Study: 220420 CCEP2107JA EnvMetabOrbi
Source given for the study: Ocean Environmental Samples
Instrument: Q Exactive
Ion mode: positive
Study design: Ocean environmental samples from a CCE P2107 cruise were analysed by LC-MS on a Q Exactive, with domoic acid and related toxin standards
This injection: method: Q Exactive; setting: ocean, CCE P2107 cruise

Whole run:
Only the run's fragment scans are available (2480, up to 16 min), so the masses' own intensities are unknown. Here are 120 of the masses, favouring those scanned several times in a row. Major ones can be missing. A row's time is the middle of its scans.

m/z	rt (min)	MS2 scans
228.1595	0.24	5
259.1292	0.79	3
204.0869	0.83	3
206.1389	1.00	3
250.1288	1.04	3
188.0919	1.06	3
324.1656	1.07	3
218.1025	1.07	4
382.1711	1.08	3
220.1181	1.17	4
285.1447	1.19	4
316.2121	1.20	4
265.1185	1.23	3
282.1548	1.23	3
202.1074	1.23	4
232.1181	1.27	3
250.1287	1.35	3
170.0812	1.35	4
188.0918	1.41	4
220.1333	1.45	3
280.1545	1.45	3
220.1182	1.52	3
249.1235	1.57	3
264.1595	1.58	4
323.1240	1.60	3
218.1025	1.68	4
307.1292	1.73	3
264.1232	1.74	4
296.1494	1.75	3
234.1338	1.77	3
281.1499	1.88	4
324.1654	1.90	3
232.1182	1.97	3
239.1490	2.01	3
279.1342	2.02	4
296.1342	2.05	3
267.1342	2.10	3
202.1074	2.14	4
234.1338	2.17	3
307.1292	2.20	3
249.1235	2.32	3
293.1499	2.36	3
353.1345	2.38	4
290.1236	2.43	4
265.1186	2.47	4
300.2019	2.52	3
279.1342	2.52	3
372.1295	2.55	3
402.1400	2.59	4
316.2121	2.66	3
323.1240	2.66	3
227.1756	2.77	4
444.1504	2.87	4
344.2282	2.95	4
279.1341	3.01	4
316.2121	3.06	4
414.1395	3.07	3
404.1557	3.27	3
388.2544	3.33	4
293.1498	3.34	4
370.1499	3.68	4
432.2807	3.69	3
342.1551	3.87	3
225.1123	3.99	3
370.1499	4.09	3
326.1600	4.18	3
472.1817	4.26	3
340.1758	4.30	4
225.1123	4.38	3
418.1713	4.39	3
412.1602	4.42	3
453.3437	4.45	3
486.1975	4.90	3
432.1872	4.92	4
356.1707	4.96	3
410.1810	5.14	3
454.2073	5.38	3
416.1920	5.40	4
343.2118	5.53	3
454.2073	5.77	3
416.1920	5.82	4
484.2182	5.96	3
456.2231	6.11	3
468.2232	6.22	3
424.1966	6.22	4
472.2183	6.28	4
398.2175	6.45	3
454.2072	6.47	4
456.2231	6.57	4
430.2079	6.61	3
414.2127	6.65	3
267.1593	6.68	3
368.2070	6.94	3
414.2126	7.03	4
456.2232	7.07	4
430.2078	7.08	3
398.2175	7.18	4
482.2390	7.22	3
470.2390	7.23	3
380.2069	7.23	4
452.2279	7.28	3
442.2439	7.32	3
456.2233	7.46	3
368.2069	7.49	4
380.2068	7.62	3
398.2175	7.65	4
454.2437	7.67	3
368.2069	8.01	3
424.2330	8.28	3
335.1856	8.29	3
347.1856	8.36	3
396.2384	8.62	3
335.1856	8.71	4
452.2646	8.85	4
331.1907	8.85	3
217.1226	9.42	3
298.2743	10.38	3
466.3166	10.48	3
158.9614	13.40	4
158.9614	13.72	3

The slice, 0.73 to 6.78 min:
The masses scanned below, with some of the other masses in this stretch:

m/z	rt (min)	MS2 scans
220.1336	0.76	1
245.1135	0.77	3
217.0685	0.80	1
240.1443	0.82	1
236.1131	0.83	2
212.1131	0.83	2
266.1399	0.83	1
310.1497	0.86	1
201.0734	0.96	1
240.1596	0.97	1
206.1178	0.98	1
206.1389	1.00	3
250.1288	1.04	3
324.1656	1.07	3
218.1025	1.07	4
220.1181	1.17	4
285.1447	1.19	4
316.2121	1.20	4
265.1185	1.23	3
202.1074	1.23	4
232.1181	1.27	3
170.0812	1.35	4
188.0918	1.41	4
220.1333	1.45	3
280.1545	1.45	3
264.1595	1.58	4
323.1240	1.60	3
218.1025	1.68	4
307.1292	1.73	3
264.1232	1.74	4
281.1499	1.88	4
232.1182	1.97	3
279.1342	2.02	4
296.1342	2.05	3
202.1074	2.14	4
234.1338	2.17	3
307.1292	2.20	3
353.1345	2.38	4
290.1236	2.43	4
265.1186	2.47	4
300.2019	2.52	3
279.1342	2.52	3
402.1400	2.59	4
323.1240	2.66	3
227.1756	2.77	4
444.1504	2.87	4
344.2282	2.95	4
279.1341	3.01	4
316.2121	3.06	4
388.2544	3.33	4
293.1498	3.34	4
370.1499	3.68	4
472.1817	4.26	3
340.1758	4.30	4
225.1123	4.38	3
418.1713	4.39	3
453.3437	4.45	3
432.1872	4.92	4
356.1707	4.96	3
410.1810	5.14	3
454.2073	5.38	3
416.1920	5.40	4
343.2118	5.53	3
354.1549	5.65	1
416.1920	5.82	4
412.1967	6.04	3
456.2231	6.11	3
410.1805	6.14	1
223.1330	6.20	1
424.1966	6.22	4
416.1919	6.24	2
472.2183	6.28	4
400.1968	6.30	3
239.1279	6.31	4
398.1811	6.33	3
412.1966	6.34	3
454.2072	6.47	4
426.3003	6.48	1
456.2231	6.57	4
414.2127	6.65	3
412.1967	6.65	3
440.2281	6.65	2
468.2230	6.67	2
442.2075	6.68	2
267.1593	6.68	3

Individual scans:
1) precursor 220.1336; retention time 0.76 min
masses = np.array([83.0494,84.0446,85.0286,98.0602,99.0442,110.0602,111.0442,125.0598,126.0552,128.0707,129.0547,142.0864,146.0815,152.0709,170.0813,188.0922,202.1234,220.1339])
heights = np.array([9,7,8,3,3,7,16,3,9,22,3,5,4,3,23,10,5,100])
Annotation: Likely formula C13H17NO2 ([M+H]+, ion C13H18NO2+). (p = 0.78).
Peaks:
- 83.0494: C5H7O+
- 84.0446: C4H6NO+
- 85.0286: C4H5O2+
- 98.0602: C5H8NO+
- 99.0442: C5H7O2+
- 110.0602: C6H8NO+
- 111.0442: C6H7O2+
- 125.0598: C7H9O2+
- 126.0552: C6H8NO2+
- 128.0707: C6H10NO2+
- 142.0864: C7H12NO2+
- 152.0709: C8H10NO2+
- 202.1234: C13H16NO+
- 220.1339: C13H18NO2+ (precursor)

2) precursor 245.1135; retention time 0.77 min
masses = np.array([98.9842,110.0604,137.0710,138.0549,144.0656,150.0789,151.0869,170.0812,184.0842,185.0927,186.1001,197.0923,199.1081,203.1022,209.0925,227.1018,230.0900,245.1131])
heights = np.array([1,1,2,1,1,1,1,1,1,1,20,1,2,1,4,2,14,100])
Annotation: Likely Palythine, COC1=C(NCC(=O)O)CC(O)(CO)CC1=N (C10H16N2O5, [M+H]+). (p = 0.78). Likely class: Carboxylic acids and derivatives.
Chance of each structure for C10H16N2O5 [M+H]+:
- Palythine, COC1=C(NCC(=O)O)CC(O)(CO)CC1=N: 0.78
- none of these: 0.22
Peaks:
- 110.0604: C6H8NO+
- 137.0710: C7H9N2O+
- 138.0549: C7H8NO2+
- 144.0656: C6H10NO3+
- 151.0869: C8H11N2O+
- 170.0812: C8H12NO3+ (piece *C1=C(OC)C(=N)CC(O)(CO)C1)
- 185.0927: C8H13N2O3+ (piece *NC1=C(OC)C(=N)CC(O)(CO)C1)
- 197.0923: C9H13N2O3+
- 199.1081: C9H15N2O3+
- 203.1022: C8H15N2O4+
- 209.0925: C10H13N2O3+
- 230.0900: C9H14N2O5+•
- 245.1131: C10H17N2O5+ (precursor)

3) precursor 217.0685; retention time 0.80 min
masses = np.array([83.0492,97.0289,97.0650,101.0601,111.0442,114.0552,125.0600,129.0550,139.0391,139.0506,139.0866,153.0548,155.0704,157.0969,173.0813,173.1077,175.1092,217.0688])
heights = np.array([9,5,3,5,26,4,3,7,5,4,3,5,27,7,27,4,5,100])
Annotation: The ion is C7H14NaO6+. This scan alone may not settle the call.

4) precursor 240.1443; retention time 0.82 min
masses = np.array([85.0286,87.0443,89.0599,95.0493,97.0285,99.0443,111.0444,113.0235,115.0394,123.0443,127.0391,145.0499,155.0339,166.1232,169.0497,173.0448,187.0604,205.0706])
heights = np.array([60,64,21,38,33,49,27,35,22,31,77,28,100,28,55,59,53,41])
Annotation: Ion formula probably C9H22NO6+. The call may need more than this one scan. (p = 0.69).
Chance of each structure for C9H18O6 [M+NH4]+:
- 2-(hydroxymethyl)-6-propan-2-yloxyoxane-3,4,5-triol, CC(C)OC1OC(CO)C(O)C(O)C1O: 0.24
- 2-(hydroxymethyl)-6-propoxyoxane-3,4,5-triol, CCCOC1OC(CO)C(O)C(O)C1O: 0.14
- none of these: 0.62
Peaks:
- 85.0286: C4H5O2+
- 87.0443: C4H7O2+
- 89.0599: C4H9O2+
- 95.0493: C6H7O+
- 97.0285: C5H5O2+
- 99.0443: C5H7O2+
- 111.0444: C6H7O2+
- 113.0235: C5H5O3+
- 115.0394: C5H7O3+
- 123.0443: C7H7O2+
- 127.0391: C6H7O3+
- 145.0499: C6H9O4+

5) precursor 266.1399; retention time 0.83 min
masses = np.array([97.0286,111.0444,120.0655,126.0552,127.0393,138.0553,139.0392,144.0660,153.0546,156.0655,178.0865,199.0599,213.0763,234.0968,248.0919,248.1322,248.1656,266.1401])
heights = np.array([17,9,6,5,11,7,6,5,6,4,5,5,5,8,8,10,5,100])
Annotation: Ion formula probably C14H20NO4+. This scan alone may not settle the call. (p = 0.61).
Peaks:
- 97.0286: C5H5O2+
- 111.0444: C6H7O2+
- 120.0655: C4H10NO3+
- 126.0552: C6H8NO2+
- 127.0393: C6H7O3+
- 138.0553: C7H8NO2+
- 139.0392: C7H7O3+
- 144.0660: C6H10NO3+
- 153.0546: C8H9O3+
- 156.0655: C7H10NO3+
- 178.0865: C10H12NO2+
- 266.1401: C14H20NO4+ (precursor)

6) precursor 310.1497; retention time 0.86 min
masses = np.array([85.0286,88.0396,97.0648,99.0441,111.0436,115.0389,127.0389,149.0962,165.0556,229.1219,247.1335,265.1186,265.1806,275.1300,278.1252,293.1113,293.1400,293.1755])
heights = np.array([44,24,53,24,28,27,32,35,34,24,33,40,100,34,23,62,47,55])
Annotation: The ion is C12H24NO8+. This scan alone may not settle the call.

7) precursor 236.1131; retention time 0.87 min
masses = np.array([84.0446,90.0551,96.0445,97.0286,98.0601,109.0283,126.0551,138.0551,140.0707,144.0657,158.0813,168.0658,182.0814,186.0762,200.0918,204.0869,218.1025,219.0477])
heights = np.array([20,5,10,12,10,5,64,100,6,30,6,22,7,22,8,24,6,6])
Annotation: [M+H]+ of C9H17NO6; probably Methyl 2-acetamido-2-deoxy-glucopyranoside, COC1OC(CO)C(O)C(O)C1NC(C)=O or a near isomer. (p = 0.78). Likely class: Organooxygen compounds.
Peaks:
- 84.0446: C4H6NO+
- 90.0551: C3H8NO2+
- 96.0445: C5H6NO+
- 97.0286: C5H5O2+
- 98.0601: C5H8NO+
- 109.0283: C6H5O2+
- 126.0551: C6H8NO2+
- 138.0551: C7H8NO2+
- 140.0707: C7H10NO2+
- 144.0657: C6H10NO3+
- 158.0813: C7H12NO3+
- 168.0658: C8H10NO3+
- 182.0814: C9H12NO3+
- 186.0762: C8H12NO4+
- 200.0918: C9H14NO4+
- 204.0869: C8H14NO5+
- 218.1025: C9H16NO5+

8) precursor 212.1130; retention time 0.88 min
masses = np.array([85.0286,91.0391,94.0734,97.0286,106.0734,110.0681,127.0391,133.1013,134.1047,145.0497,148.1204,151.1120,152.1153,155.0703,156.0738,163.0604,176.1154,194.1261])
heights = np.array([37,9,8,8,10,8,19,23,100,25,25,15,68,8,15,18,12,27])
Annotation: The ion is C7H18NO6+. This scan alone may not settle the call. Much of the strong signal is not assigned to this ion.

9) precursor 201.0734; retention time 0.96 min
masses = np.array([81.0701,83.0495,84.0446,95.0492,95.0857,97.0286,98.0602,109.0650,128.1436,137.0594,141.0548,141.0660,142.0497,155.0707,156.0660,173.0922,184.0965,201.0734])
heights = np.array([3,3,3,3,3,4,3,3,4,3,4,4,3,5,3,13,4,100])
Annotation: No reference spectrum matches. Formula: undetermined. Low-mass fragments fit 156.0660 C7H10NO3+, 142.0497 C6H8NO3+, 141.0660 C6H9N2O2+, 98.0602 C5H8NO+, 84.0446 C4H6NO+. Commonly read as 84.0446 (glutamate or glutamine fragment), though other structures fit.

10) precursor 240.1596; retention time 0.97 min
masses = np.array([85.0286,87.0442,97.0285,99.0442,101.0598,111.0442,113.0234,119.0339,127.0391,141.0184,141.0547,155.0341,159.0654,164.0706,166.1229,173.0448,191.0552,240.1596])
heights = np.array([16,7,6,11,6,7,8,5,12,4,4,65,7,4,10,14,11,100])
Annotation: Ion formula probably C13H22NO3+. This scan alone may not settle the call.

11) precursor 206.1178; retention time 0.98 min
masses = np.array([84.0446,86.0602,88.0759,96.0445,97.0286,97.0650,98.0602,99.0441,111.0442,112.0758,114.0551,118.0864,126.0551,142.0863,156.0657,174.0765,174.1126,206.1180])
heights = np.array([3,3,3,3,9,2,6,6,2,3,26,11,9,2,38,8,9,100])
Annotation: Ion formula probably C12H16NO2+. (p = 0.81).
Peaks:
- 84.0446: C4H6NO+
- 86.0602: C4H8NO+
- 88.0759: C4H10NO+
- 96.0445: C5H6NO+
- 97.0286: C5H5O2+
- 97.0650: C6H9O+
- 98.0602: C5H8NO+
- 99.0441: C5H7O2+
- 111.0442: C6H7O2+
- 112.0758: C6H10NO+
- 114.0551: C5H8NO2+
- 118.0864: C5H12NO2+
- 126.0551: C6H8NO2+
- 142.0863: C7H12NO2+
- 206.1180: C12H16NO2+ (precursor)

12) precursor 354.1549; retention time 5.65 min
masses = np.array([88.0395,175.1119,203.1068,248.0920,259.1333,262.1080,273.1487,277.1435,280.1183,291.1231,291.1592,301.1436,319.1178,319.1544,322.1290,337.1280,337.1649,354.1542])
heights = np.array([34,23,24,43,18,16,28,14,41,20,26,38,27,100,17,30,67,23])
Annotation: The ion is C17H24NO7+. (p = 0.95).
Peaks:
- 88.0395: C3H6NO2+
- 175.1119: C12H15O+
- 203.1068: C13H15O2+
- 248.0920: C13H14NO4+
- 259.1333: C16H19O3+
- 262.1080: C14H16NO4+
- 277.1435: C16H21O4+
- 280.1183: C14H18NO5+
- 291.1231: C16H19O5+
- 319.1178: C17H19O6+
- 322.1290: C16H20NO6+
- 337.1280: C17H21O7+
- 354.1542: C17H24NO7+ (precursor)

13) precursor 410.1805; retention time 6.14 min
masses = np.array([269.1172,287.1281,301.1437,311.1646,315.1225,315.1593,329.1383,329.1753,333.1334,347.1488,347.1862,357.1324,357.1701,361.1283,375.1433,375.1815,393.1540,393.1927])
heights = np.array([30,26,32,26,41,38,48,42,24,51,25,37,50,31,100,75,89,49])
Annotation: Likely formula C20H24O8 ([M+NH4]+, ion C20H28NO8+). (p = 0.94).
Peaks:
- 269.1172: C17H17O3+
- 287.1281: C17H19O4+
- 301.1437: C18H21O4+
- 315.1225: C18H19O5+
- 315.1593: C19H23O4+
- 329.1383: C19H21O5+
- 333.1334: C18H21O6+
- 347.1488: C19H23O6+
- 361.1283: C19H21O7+
- 375.1433: C20H23O7+
- 393.1540: C20H25O8+

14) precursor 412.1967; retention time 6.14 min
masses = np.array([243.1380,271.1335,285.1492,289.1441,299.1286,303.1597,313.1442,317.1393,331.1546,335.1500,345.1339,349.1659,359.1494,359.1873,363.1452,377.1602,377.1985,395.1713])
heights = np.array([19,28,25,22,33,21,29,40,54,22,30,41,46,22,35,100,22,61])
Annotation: Likely formula C20H26O8 ([M+NH4]+, ion C20H30NO8+). (p = 0.96).
Peaks:
- 243.1380: C16H19O2+
- 271.1335: C17H19O3+
- 285.1492: C18H21O3+
- 289.1441: C17H21O4+
- 299.1286: C18H19O4+
- 303.1597: C18H23O4+
- 313.1442: C19H21O4+
- 317.1393: C18H21O5+
- 331.1546: C19H23O5+
- 335.1500: C18H23O6+
- 345.1339: C19H21O6+
- 349.1659: C19H25O6+
- 359.1494: C20H23O6+
- 363.1452: C19H23O7+
- 377.1602: C20H25O7+
- 395.1713: C20H27O8+

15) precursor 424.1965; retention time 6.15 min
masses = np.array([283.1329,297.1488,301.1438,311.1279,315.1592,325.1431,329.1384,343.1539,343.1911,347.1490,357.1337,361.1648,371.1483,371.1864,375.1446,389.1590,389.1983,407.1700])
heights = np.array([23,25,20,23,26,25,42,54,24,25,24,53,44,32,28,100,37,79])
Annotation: Likely formula C21H26O8 ([M+NH4]+, ion C21H30NO8+). (p = 0.95).
Peaks:
- 283.1329: C18H19O3+
- 297.1488: C19H21O3+
- 301.1438: C18H21O4+
- 311.1279: C19H19O4+
- 315.1592: C19H23O4+
- 325.1431: C20H21O4+
- 329.1384: C19H21O5+
- 343.1539: C20H23O5+
- 347.1490: C19H23O6+
- 357.1337: C20H21O6+
- 361.1648: C20H25O6+
- 371.1483: C21H23O6+
- 375.1446: C20H23O7+
- 389.1590: C21H25O7+
- 407.1700: C21H27O8+

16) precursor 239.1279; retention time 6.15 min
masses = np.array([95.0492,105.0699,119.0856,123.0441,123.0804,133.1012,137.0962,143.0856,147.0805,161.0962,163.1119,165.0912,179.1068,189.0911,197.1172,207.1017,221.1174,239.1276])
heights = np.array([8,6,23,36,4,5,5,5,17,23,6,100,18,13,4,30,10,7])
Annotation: Level 3: related to the [M+H]+ ion of Methyl jasmonate, CCC=CCC1C(=O)CCC1CC(=O)OC, with +O -H2 (+13.9793 Da). So [M+H]+ of C13H18O4. Most simply CH2 oxidized to a carbonyl, position undetermined. The scaffold is a hypothesis.
Peaks:
- 95.0492: C6H7O+
- 105.0699: C8H9+
- 119.0856: C9H11+
- 123.0441: C7H7O2+
- 123.0804: C8H11O+
- 137.0962: C9H13O+
- 147.0805: C10H11O+
- 161.0962: C11H13O+
- 163.1119: C11H15O+
- 165.0912: C10H13O2+
- 179.1068: C11H15O2+
- 189.0911: C12H13O2+
- 207.1017: C12H15O3+
- 221.1174: C13H17O3+
- 239.1276: C13H19O4+ (precursor)

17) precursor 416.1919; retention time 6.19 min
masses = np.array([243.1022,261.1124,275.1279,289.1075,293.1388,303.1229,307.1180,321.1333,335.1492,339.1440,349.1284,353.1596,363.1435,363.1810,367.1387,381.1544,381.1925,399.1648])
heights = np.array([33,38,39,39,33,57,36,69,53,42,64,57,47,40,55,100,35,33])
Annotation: Likely formula C19H26O9 ([M+NH4]+, ion C19H30NO9+). (p = 0.97).
Peaks:
- 275.1279: C16H19O4+
- 289.1075: C16H17O5+
- 293.1388: C16H21O5+
- 303.1229: C17H19O5+
- 307.1180: C16H19O6+
- 321.1333: C17H21O6+
- 335.1492: C18H23O6+
- 339.1440: C17H23O7+
- 349.1284: C18H21O7+
- 353.1596: C18H25O7+
- 363.1435: C19H23O7+
- 367.1387: C18H23O8+
- 381.1544: C19H25O8+
- 399.1648: C19H27O9+

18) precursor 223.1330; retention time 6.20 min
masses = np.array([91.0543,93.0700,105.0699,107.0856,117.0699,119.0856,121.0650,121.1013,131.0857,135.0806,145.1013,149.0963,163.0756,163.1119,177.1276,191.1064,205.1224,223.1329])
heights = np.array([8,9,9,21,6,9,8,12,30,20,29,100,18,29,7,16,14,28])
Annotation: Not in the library, but it fragments like Methyl jasmonate (CCC=CCC1C(=O)CCC1CC(=O)OC) offset by -2.0157 = -H2. Formula C13H18O3, [M+H]+. Treat the relationship as a lead only.
Peaks:
- 91.0543: C7H7+
- 93.0700: C7H9+
- 105.0699: C8H9+
- 107.0856: C8H11+
- 117.0699: C9H9+
- 119.0856: C9H11+
- 121.0650: C8H9O+
- 121.1013: C9H13+
- 131.0857: C10H11+
- 149.0963: C10H13O+
- 163.0756: C10H11O2+
- 163.1119: C11H15O+
- 191.1064: C12H15O2+
- 205.1224: C13H17O2+
- 223.1329: C13H19O3+ (precursor)

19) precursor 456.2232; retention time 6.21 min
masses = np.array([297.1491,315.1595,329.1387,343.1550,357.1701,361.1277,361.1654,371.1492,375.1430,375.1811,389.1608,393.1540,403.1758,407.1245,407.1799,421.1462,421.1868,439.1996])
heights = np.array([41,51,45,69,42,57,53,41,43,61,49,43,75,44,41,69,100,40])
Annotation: Likely formula C22H30O9 ([M+NH4]+, ion C22H34NO9+). (p = 0.99).
Peaks:
- 297.1491: C19H21O3+
- 315.1595: C19H23O4+
- 329.1387: C19H21O5+
- 343.1550: C20H23O5+
- 357.1701: C21H25O5+
- 361.1277: C19H21O7+
- 361.1654: C20H25O6+
- 371.1492: C21H23O6+
- 375.1811: C21H27O6+
- 389.1608: C21H25O7+
- 393.1540: C20H25O8+
- 403.1758: C22H27O7+
- 421.1868: C22H29O8+

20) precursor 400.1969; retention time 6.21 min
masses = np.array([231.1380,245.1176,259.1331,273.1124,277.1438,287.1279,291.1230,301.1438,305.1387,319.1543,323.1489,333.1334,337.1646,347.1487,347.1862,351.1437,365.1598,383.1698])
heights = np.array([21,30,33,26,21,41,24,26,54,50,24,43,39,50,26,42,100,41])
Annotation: Likely formula C19H26O8 ([M+NH4]+, ion C19H30NO8+). (p = 0.98).
Peaks:
- 231.1380: C15H19O2+
- 259.1331: C16H19O3+
- 273.1124: C16H17O4+
- 277.1438: C16H21O4+
- 287.1279: C17H19O4+
- 291.1230: C16H19O5+
- 301.1438: C18H21O4+
- 305.1387: C17H21O5+
- 319.1543: C18H23O5+
- 323.1489: C17H23O6+
- 333.1334: C18H21O6+
- 337.1646: C18H25O6+
- 347.1487: C19H23O6+
- 351.1437: C18H23O7+
- 365.1598: C19H25O7+
- 383.1698: C19H27O8+

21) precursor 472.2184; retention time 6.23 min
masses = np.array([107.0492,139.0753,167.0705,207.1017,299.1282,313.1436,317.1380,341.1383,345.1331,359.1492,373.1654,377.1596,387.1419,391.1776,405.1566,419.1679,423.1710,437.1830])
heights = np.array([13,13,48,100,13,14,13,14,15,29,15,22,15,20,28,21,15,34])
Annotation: Likely formula C22H30O10 ([M+NH4]+, ion C22H34NO10+). (p = 0.96).
Peaks:
- 107.0492: C7H7O+
- 139.0753: C8H11O2+
- 167.0705: C9H11O3+
- 207.1017: C12H15O3+
- 313.1436: C19H21O4+
- 341.1383: C20H21O5+
- 345.1331: C19H21O6+
- 359.1492: C20H23O6+
- 373.1654: C21H25O6+
- 377.1596: C20H25O7+

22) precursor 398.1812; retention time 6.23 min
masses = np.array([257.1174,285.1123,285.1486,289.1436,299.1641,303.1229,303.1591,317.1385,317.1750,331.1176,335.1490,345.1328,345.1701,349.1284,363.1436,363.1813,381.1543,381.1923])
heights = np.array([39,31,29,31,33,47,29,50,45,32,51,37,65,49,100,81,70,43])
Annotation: Likely formula C19H24O8 ([M+NH4]+, ion C19H28NO8+). (p = 0.98).
Peaks:
- 257.1174: C16H17O3+
- 285.1123: C17H17O4+
- 285.1486: C18H21O3+
- 289.1436: C17H21O4+
- 303.1229: C17H19O5+
- 303.1591: C18H23O4+
- 317.1385: C18H21O5+
- 331.1176: C18H19O6+
- 335.1490: C18H23O6+
- 345.1328: C19H21O6+
- 349.1284: C18H21O7+
- 363.1436: C19H23O7+
- 381.1543: C19H25O8+

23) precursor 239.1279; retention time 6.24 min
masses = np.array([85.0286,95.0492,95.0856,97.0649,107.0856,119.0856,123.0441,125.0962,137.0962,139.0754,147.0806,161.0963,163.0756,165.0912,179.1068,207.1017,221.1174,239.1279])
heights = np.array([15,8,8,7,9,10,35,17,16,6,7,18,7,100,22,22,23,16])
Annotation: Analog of Methyl jasmonate (CCC=CCC1C(=O)CCC1CC(=O)OC); mass difference +13.9793, +O -H2. That gives C13H18O4 ([M+H]+). The formula is firmer than the structure.
Peaks:
- 95.0492: C6H7O+
- 95.0856: C7H11+
- 97.0649: C6H9O+
- 107.0856: C8H11+
- 119.0856: C9H11+
- 123.0441: C7H7O2+
- 137.0962: C9H13O+
- 147.0806: C10H11O+
- 161.0963: C11H13O+
- 163.0756: C10H11O2+
- 165.0912: C10H13O2+
- 179.1068: C11H15O2+
- 207.1017: C12H15O3+
- 221.1174: C13H17O3+
- 239.1279: C13H19O4+ (precursor)

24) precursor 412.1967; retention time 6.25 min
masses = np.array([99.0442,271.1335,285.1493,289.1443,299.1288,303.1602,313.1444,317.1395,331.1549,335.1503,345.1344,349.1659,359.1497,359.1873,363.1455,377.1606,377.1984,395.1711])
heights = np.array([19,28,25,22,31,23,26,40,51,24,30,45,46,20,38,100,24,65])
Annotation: Likely formula C20H26O8 ([M+NH4]+, ion C20H30NO8+). (p = 0.94).
Peaks:
- 99.0442: C5H7O2+
- 271.1335: C17H19O3+
- 285.1493: C18H21O3+
- 289.1443: C17H21O4+
- 299.1288: C18H19O4+
- 303.1602: C18H23O4+
- 313.1444: C19H21O4+
- 317.1395: C18H21O5+
- 331.1549: C19H23O5+
- 345.1344: C19H21O6+
- 349.1659: C19H25O6+
- 359.1497: C20H23O6+
- 377.1606: C20H25O7+
- 395.1711: C20H27O8+

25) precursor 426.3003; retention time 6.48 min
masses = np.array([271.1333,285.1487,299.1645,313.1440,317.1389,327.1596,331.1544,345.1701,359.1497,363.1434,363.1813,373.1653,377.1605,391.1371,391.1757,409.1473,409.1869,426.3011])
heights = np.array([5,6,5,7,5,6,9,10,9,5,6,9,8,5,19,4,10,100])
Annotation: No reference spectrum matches. Formula: undetermined.

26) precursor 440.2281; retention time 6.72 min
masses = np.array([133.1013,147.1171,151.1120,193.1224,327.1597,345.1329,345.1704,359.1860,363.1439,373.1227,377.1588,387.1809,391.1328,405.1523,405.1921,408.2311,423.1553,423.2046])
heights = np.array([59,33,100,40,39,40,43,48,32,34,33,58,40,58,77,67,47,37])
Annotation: Likely formula C22H30O8 ([M+NH4]+, ion C22H34NO8+). (p = 0.97).
Peaks:
- 147.1171: C11H15+
- 151.1120: C10H15O+
- 193.1224: C12H17O2+
- 327.1597: C20H23O4+
- 345.1329: C19H21O6+
- 345.1704: C20H25O5+
- 359.1860: C21H27O5+
- 363.1439: C19H23O7+
- 377.1588: C20H25O7+
- 387.1809: C22H27O6+
- 405.1921: C22H29O7+

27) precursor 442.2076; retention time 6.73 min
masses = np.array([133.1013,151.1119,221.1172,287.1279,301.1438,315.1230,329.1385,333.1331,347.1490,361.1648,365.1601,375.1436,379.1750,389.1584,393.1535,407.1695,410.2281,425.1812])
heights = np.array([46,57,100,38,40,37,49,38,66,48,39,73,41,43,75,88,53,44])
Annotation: Likely formula C21H28O9 ([M+NH4]+, ion C21H32NO9+). (p = 0.95).
Peaks:
- 151.1119: C10H15O+
- 221.1172: C13H17O3+
- 301.1438: C18H21O4+
- 315.1230: C18H19O5+
- 329.1385: C19H21O5+
- 333.1331: C18H21O6+
- 347.1490: C19H23O6+
- 361.1648: C20H25O6+
- 365.1601: C19H25O7+
- 375.1436: C20H23O7+
- 379.1750: C20H27O7+
- 407.1695: C21H27O8+
- 425.1812: C21H29O9+

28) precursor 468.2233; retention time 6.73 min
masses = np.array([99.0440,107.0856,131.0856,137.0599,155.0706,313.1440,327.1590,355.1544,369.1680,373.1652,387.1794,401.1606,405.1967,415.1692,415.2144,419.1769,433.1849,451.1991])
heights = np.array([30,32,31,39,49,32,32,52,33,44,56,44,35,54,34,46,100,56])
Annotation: Likely formula C23H30O9 ([M+NH4]+, ion C23H34NO9+). (p = 0.96).
Peaks:
- 99.0440: C5H7O2+
- 107.0856: C8H11+
- 131.0856: C10H11+
- 137.0599: C8H9O2+
- 155.0706: C8H11O3+
- 327.1590: C20H23O4+
- 355.1544: C21H23O5+
- 373.1652: C21H25O6+
- 401.1606: C22H25O7+
- 433.1849: C23H29O8+

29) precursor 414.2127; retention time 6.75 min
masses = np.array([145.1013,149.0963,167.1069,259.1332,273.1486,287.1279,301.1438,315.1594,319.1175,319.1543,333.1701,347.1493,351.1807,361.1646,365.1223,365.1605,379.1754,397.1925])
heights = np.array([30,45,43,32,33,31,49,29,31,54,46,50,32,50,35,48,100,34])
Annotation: Likely formula C20H28O8 ([M+NH4]+, ion C20H32NO8+). (p = 0.96).
Peaks:
- 149.0963: C10H13O+
- 167.1069: C10H15O2+
- 273.1486: C17H21O3+
- 287.1279: C17H19O4+
- 301.1438: C18H21O4+
- 315.1594: C19H23O4+
- 319.1175: C17H19O6+
- 319.1543: C18H23O5+
- 333.1701: C19H25O5+
- 347.1493: C19H23O6+
- 351.1807: C19H27O6+
- 361.1646: C20H25O6+
- 365.1605: C19H25O7+
- 379.1754: C20H27O7+

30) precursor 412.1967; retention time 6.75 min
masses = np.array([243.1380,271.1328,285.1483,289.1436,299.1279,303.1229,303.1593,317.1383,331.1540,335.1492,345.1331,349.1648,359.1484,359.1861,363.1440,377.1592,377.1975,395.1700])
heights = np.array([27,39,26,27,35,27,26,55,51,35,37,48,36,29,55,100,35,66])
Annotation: Likely formula C20H26O8 ([M+NH4]+, ion C20H30NO8+). (p = 0.97).
Peaks:
- 243.1380: C16H19O2+
- 271.1328: C17H19O3+
- 285.1483: C18H21O3+
- 289.1436: C17H21O4+
- 299.1279: C18H19O4+
- 303.1229: C17H19O5+
- 303.1593: C18H23O4+
- 317.1383: C18H21O5+
- 331.1540: C19H23O5+
- 335.1492: C18H23O6+
- 345.1331: C19H21O6+
- 349.1648: C19H25O6+
- 359.1484: C20H23O6+
- 363.1440: C19H23O7+
- 377.1592: C20H25O7+
- 395.1700: C20H27O8+

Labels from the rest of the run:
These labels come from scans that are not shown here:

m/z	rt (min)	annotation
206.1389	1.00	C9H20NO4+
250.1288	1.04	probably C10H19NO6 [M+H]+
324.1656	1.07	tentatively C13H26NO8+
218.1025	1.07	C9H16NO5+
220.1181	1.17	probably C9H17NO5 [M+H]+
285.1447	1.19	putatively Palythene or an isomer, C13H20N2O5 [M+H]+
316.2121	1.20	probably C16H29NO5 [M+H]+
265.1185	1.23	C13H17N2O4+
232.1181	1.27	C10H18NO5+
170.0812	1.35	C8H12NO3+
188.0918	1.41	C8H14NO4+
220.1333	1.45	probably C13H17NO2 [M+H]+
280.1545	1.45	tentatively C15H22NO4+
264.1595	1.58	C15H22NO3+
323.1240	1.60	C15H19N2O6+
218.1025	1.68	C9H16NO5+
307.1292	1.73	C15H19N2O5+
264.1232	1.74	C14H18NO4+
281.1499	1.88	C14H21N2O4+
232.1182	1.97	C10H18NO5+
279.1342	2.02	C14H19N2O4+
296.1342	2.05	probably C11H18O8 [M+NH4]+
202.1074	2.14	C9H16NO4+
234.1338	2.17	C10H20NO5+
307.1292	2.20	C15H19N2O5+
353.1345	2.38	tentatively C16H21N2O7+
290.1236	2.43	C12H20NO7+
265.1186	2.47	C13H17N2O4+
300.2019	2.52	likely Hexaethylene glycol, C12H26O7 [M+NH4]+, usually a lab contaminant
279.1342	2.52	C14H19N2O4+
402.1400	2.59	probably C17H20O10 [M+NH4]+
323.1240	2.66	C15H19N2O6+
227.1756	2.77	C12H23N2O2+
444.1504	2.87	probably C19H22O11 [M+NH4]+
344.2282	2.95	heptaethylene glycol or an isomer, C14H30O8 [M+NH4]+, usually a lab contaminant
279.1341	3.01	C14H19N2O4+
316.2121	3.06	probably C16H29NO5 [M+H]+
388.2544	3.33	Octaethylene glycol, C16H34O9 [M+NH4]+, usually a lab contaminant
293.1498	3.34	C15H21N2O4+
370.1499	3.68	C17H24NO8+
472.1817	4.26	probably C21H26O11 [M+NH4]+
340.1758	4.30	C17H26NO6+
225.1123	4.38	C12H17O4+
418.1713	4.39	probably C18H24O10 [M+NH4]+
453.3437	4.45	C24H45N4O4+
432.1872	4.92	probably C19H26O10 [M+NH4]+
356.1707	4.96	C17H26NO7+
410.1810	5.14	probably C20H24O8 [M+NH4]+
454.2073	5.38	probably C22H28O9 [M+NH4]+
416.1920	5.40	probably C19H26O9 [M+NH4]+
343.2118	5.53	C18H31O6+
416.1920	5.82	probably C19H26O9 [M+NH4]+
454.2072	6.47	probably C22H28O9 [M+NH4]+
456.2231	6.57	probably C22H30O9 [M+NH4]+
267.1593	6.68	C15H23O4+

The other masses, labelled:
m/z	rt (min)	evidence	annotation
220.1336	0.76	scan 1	probably C13H17NO2 [M+H]+
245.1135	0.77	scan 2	likely Palythine, C10H16N2O5 [M+H]+
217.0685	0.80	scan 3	probably C7H14NaO6+
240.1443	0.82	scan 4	tentatively C9H22NO6+
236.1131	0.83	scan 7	likely Methyl 2-acetamido-2-deoxy-glucopyranoside or an isomer, C9H17NO6 [M+H]+
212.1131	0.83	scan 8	probably C7H18NO6+ (the spectrum may be mixed)
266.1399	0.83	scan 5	tentatively C14H20NO4+
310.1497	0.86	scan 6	probably C12H24NO8+
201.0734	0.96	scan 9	no label
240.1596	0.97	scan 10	tentatively C13H22NO3+
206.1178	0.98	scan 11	tentatively C12H16NO2+
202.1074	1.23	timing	probably [M+H-H2O]+ of the molecule that gives 220.1181 (C9H17NO5)
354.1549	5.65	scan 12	C17H24NO7+
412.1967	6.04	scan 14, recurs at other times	probably C20H26O8 [M+NH4]+ (perhaps background, or a peak's tail)
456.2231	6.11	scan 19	probably C22H30O9 [M+NH4]+
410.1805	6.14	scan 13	probably C20H24O8 [M+NH4]+
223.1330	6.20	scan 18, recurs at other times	probably C13H18O3 [M+H]+ (perhaps background, or a peak's tail)
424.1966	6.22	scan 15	probably C21H26O8 [M+NH4]+
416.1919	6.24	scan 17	probably C19H26O9 [M+NH4]+
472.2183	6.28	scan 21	probably C22H30O10 [M+NH4]+
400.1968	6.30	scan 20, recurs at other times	probably C19H26O8 [M+NH4]+ (perhaps background, or a peak's tail)
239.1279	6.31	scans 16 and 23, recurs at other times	probably C13H18O4 [M+H]+ (perhaps background, or a peak's tail)
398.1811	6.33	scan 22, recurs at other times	probably C19H24O8 [M+NH4]+ (perhaps background, or a peak's tail)
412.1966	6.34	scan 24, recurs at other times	probably C20H26O8 [M+NH4]+ (perhaps background, or a peak's tail)
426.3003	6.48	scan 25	no label
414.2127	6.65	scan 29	probably C20H28O8 [M+NH4]+
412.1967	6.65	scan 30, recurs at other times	probably C20H26O8 [M+NH4]+ (perhaps background, or a peak's tail)
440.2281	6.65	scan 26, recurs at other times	probably C22H30O8 [M+NH4]+ (perhaps background, or a peak's tail)
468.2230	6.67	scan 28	probably C23H30O9 [M+NH4]+
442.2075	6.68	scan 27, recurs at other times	probably C21H28O9 [M+NH4]+ (perhaps background, or a peak's tail)

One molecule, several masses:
- At 1.17 min, 2 masses probably come from one molecule, C9H17NO5: 220.1181 [M+H]+ and 202.1074 [M+H-H2O]+.